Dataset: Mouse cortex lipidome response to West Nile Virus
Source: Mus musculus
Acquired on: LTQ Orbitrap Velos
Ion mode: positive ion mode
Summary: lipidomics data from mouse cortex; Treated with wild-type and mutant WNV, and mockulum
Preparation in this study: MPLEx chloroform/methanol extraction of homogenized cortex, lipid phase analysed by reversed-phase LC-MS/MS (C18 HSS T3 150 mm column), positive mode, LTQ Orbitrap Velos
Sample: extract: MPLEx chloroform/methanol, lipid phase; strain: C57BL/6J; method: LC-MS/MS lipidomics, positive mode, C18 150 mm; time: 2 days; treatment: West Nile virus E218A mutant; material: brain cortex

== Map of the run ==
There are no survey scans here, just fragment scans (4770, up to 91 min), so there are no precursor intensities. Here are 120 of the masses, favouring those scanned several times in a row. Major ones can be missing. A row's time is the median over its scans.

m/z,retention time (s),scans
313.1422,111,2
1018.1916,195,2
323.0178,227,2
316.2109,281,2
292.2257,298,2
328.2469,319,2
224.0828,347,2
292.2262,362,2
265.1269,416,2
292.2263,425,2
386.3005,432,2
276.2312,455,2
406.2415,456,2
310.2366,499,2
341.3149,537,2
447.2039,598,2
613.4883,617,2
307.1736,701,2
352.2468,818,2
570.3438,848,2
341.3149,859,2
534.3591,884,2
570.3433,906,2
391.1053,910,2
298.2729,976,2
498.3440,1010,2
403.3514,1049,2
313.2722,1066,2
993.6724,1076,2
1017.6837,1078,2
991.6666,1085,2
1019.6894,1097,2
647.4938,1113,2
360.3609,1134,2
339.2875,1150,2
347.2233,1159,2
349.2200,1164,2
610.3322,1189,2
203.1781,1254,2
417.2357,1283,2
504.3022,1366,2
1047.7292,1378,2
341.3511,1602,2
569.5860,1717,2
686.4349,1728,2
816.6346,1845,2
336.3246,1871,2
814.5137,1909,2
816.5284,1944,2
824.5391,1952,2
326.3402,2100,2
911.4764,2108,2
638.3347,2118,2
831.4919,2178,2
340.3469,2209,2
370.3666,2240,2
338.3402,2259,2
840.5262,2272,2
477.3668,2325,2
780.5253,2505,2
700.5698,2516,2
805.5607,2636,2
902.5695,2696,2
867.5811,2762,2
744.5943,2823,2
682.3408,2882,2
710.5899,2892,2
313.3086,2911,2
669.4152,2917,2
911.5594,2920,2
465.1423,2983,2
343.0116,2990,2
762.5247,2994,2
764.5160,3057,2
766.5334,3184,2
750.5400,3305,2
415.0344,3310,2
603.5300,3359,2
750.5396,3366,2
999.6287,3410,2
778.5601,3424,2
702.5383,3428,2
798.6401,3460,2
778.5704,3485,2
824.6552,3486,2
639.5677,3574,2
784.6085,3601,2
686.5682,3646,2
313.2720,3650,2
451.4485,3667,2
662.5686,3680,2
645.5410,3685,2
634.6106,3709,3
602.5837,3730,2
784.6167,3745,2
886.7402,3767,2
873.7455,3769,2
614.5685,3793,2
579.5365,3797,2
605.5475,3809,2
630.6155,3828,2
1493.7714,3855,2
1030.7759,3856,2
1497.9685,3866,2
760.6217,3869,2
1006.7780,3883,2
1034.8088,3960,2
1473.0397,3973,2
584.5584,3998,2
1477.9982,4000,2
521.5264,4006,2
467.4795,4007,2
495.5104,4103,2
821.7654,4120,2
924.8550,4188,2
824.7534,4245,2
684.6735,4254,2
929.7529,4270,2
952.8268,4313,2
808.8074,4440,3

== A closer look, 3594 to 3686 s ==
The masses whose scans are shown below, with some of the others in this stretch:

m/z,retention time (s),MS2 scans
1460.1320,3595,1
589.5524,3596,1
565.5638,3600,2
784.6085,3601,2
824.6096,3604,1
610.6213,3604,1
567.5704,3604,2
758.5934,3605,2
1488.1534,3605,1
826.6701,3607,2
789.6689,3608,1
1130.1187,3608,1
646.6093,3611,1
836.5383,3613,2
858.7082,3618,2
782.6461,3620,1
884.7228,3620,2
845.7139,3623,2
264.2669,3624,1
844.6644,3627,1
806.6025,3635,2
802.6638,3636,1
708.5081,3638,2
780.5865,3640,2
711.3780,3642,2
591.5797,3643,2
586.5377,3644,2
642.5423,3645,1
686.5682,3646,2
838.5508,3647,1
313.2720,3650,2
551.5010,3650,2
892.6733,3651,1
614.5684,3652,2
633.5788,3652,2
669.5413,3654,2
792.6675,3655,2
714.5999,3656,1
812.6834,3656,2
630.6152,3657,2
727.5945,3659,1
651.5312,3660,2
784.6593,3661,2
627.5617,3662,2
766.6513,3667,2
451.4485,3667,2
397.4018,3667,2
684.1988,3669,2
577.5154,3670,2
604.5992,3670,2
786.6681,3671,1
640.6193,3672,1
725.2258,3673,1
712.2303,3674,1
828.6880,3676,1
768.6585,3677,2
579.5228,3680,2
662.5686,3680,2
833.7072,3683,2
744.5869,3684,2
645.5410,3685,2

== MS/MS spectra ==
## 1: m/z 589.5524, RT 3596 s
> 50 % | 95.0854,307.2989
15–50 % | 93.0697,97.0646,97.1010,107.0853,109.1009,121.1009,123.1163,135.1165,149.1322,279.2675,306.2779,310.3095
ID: The ion is C39H73O3+. Confidence 0.99.
Annotated peaks:
  93.0697 = C7H9+
  95.0854 = C7H11+
  97.0646 = C6H9O+
  97.1010 = C7H13+
  107.0853 = C8H11+
  109.1009 = C8H13+
  121.1009 = C9H13+
  123.1163 = C9H15+
  135.1165 = C10H15+
  149.1322 = C11H17+
  279.2675 = C19H35O+
  307.2989 = C21H39O+

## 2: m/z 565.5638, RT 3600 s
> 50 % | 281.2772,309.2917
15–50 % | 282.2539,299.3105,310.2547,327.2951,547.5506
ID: The ion is C36H73N2O2+. This scan alone may not settle the call.

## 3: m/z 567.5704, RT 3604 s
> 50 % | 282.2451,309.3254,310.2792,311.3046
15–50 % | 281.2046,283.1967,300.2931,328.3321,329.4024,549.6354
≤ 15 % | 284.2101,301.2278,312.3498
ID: Best ion formula, uncertain: C36H73N2O2+. The selected precursor is its M+2 isotope peak.

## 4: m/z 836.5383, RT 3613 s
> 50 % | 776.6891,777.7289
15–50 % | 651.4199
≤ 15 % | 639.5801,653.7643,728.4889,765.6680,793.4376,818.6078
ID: The ion is C46H79NO10P+. This scan alone may not settle the call. Some main peaks are unassigned, so the spectrum may be mixed.

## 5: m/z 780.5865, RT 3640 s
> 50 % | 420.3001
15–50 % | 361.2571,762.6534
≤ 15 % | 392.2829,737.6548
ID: Best ion formula, uncertain: C45H83NO7P+. Confidence 0.72.

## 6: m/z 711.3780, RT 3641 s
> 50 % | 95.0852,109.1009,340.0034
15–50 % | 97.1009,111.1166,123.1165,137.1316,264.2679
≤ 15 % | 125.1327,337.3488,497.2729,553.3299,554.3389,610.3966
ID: Fragments with one fitting formula: 137.1316 C10H17+, 125.1327 C9H17+, 123.1165 C9H15+, 111.1166 C8H15+, 109.1009 C8H13+, 97.1009 C7H13+, 95.0852 C7H11+. No formula scored well. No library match.

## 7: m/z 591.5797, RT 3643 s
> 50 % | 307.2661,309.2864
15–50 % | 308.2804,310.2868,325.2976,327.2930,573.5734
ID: The ion is C38H75N2O2+. This scan alone may not settle the call.

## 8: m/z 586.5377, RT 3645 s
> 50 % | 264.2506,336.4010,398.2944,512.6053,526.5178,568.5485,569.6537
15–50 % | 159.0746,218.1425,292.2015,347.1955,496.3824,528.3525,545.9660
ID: Best ion formula, uncertain: C35H72NO5+.

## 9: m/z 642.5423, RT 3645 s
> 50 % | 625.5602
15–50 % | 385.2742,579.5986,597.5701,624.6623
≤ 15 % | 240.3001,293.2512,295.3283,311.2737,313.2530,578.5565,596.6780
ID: Best ion formula, uncertain: C41H72NO4+. Some main peaks are unassigned, so the spectrum may be mixed.

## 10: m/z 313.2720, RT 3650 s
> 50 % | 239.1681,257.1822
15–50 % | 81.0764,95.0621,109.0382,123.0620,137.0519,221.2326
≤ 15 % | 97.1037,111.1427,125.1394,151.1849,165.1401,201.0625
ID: The ion is C19H37O3+. This scan alone may not settle the call. Some main peaks are unassigned, so the spectrum may be mixed.

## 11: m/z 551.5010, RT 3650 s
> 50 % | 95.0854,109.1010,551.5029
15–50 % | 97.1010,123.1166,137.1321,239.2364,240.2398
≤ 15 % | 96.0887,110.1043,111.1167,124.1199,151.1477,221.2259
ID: The ion is C35H67O4+. Confidence 1.00. Class: Glycerolipids.
Annotated peaks:
  95.0854 = C7H11+
  97.1010 = C7H13+
  109.1010 = C8H13+
  111.1167 = C8H15+
  123.1166 = C9H15+
  137.1321 = C10H17+
  151.1477 = C11H19+
  221.2259 = C16H29+
  239.2364 = C16H31O+
  551.5029 = C35H67O4+ (precursor)

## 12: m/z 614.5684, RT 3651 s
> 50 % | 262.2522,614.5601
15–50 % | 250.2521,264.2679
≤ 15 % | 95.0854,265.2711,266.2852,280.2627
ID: Candidate ion formulas, none certain: C37H76NO5+, score 0.87. Under C37H76NO5+: assigned product ions: 280.2627 C18H34NO+, 264.2679 C18H34N+, 262.2522 C18H32N+, 250.2521 C17H32N+, 95.0854 C7H11+. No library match.

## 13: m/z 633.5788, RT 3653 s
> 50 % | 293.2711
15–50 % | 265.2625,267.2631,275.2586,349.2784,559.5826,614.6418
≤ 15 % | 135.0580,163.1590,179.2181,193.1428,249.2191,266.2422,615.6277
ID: Best ion formula, uncertain: C41H77O4+. This scan alone may not settle the call.

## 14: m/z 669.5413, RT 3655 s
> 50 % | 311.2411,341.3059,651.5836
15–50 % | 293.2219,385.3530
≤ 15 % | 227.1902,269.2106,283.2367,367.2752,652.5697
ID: Best ion formula, uncertain: C43H73O5+.

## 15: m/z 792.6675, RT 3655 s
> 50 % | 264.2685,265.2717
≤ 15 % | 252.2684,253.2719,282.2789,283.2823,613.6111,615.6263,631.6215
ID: Tentatively the lipid HexCer 42:2;O2 (C48H91NO8, [M+H-H2O]+). Confidence 0.70.
Annotated peaks:
  252.2684 = C17H34N+
  264.2685 = C18H34N+
  282.2789 = C18H36NO+
  613.6111 = C39H81O4+ (C9H9NO3 lost)

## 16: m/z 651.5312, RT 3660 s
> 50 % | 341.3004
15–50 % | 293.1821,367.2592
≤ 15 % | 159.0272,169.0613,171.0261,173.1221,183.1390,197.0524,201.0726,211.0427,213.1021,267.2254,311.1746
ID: The ion is C43H71O4+. This scan alone may not settle the call. Some main peaks are unassigned, so the spectrum may be mixed.

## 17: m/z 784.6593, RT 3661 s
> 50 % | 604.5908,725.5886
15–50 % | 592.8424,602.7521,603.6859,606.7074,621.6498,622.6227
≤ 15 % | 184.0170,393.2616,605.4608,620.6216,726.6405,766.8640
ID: Best ion formula, uncertain: C46H90NO8+. This scan alone may not settle the call. Confidence 0.72.
Annotated peaks:
  393.2616 = C23H37O5+
  604.5908 = C44H76+•
  725.5886 = C43H81O8+ (C3H9N lost)

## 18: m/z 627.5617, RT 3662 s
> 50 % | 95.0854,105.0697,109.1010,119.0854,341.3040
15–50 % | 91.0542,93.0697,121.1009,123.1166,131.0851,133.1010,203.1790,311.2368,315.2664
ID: Fragments with one fitting formula: 133.1010 C10H13+, 131.0851 C10H11+, 123.1166 C9H15+, 121.1009 C9H13+, 119.0854 C9H11+, 109.1010 C8H13+, 105.0697 C8H9+, 95.0854 C7H11+, 93.0697 C7H9+, 91.0542 C7H7+. Candidate ion formulas, none certain: C37H75N2O5+, score 0.19. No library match.

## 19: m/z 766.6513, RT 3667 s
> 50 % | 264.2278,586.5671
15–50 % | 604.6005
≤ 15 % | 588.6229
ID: Probably HexCer 40:1;O2, C46H89NO8, as [M+H-H2O]+. This scan alone may not settle the call. Confidence 0.78.
Annotated peaks:
  586.5671 = C40H74O2+•
  604.6005 = C40H78NO2+ (C6H10O5 lost)

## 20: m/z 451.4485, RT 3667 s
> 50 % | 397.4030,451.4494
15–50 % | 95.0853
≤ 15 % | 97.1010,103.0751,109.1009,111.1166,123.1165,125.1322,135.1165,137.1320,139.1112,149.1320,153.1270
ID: Best ion formula, uncertain: C30H59O2+. This ion alone may not settle the call. Confidence 0.55.
Annotated peaks:
  95.0853 = C7H11+
  97.1010 = C7H13+
  103.0751 = C5H11O2+
  109.1009 = C8H13+
  111.1166 = C8H15+
  123.1165 = C9H15+
  125.1322 = C9H17+
  135.1165 = C10H15+
  137.1320 = C10H17+
  139.1112 = C9H15O+
  149.1320 = C11H17+
  153.1270 = C10H17O+
  397.4030 = C26H53O2+ (C4H6 lost)
  451.4494 = C30H59O2+ (precursor)

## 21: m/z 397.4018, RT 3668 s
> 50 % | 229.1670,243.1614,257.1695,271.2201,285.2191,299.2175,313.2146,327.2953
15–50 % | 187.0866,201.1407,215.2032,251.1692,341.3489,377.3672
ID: Best ion formula, uncertain: C26H53O2+. Some main peaks are unassigned, so the spectrum may be mixed.

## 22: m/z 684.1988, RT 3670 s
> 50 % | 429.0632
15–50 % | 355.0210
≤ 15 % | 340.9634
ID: Reads as siloxane background ion. This scan alone may not settle the call. Confidence 0.93.

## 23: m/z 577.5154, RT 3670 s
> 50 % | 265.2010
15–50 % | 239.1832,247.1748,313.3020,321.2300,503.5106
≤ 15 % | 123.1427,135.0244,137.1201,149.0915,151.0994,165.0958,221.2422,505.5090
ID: The ion is C37H69O4+. This scan alone may not settle the call.

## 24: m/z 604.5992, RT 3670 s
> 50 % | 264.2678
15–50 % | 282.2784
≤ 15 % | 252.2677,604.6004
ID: The ion is C40H78NO2+. Confidence 1.00. Class: Sphingolipids.
Annotated peaks:
  252.2677 = C17H34N+
  264.2678 = C18H34N+
  282.2784 = C18H36NO+
  604.6004 = C40H78NO2+ (precursor)

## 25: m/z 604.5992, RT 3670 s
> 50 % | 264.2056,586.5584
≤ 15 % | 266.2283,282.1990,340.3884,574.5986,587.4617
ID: The ion is C40H78NO2+. This scan alone may not settle the call. Some main peaks are unassigned, so the spectrum may be mixed.

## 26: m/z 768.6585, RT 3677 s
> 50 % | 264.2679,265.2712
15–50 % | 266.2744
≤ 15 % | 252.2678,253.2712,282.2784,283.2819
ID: Best ion formula, uncertain: C46H88NO7+. The selected precursor is its M+2 isotope peak.

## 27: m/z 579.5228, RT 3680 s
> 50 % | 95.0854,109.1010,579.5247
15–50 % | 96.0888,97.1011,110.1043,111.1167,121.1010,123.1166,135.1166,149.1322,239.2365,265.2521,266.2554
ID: Fragments with one fitting formula: 149.1322 C11H17+, 135.1166 C10H15+, 123.1166 C9H15+, 121.1010 C9H13+, 111.1167 C8H15+, 109.1010 C8H13+, 97.1011 C7H13+, 95.0854 C7H11+. Candidate ion formulas, none certain: C39H67N2O+, score 0.08. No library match.

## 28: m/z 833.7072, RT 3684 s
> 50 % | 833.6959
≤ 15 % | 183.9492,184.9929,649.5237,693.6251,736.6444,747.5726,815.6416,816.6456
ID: Best ion formula, uncertain: C47H98N2O7P+. This scan alone may not settle the call.

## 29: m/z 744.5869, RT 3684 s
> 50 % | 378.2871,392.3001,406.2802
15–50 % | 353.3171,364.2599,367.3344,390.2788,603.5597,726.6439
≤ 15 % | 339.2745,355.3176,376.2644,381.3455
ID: Best ion formula, uncertain: C42H83NO7P+.

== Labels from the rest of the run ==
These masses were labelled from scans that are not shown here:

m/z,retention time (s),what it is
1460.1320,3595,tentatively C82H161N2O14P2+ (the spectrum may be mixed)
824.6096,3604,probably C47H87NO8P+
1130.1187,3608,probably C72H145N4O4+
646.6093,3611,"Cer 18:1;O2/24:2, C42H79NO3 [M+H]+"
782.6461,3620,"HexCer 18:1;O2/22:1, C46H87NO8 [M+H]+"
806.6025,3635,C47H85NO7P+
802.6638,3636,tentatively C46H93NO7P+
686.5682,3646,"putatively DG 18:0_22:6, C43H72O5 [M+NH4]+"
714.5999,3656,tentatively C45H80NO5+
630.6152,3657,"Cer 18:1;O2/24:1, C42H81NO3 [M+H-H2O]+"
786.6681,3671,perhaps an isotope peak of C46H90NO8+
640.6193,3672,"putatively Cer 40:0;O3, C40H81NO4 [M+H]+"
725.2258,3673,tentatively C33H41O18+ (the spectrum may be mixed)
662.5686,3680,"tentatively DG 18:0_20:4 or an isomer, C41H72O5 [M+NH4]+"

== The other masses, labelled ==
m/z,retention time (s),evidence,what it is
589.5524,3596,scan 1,C39H73O3+
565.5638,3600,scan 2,probably C36H73N2O2+
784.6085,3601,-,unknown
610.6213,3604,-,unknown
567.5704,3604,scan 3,perhaps an isotope peak of C36H73N2O2+
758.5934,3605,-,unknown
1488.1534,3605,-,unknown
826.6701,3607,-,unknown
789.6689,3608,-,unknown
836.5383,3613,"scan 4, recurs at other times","probably C46H79NO10P+ (the spectrum may be mixed) (perhaps background, or a peak's tail)"
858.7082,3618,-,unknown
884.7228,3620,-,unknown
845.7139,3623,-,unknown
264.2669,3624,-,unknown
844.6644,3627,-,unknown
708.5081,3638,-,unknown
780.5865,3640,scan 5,tentatively C45H83NO7P+
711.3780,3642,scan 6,unknown
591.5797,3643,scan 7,probably C38H75N2O2+
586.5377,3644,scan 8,tentatively C35H72NO5+
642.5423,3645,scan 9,tentatively C41H72NO4+ (the spectrum may be mixed)
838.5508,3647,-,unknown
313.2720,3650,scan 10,probably C19H37O3+ (the spectrum may be mixed)
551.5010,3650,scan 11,C35H67O4+
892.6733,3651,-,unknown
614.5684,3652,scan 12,unknown
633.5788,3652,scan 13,tentatively C41H77O4+
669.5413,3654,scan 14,tentatively C43H73O5+
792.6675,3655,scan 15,"tentatively HexCer 42:2;O2, C48H91NO8 [M+H-H2O]+"
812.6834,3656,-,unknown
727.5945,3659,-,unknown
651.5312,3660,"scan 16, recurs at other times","probably C43H71O4+ (the spectrum may be mixed) (perhaps background, or a peak's tail)"
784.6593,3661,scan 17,tentatively C46H90NO8+
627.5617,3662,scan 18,unknown
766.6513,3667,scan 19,"likely HexCer 40:1;O2, C46H89NO8 [M+H-H2O]+"
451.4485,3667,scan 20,tentatively C30H59O2+
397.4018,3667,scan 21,tentatively C26H53O2+ (the spectrum may be mixed)
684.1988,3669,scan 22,probably a siloxane background ion
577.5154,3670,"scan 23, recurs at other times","probably C37H69O4+ (perhaps background, or a peak's tail)"
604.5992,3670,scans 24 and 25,C40H78NO2+
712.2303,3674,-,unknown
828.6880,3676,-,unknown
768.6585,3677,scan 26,perhaps an isotope peak of C46H88NO7+
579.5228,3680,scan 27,unknown
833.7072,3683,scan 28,tentatively C47H98N2O7P+
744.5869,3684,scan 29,tentatively C42H83NO7P+
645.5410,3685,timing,probably [M+H]+ of the molecule that gives 662.5686 (tentatively DG 18:0_20:4 or an isomer)

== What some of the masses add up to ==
- At 3680 s, 2 masses probably come from one molecule, tentatively DG 18:0_20:4 or an isomer (C41H72O5): 662.5686 [M+NH4]+ and 645.5410 [M+H]+.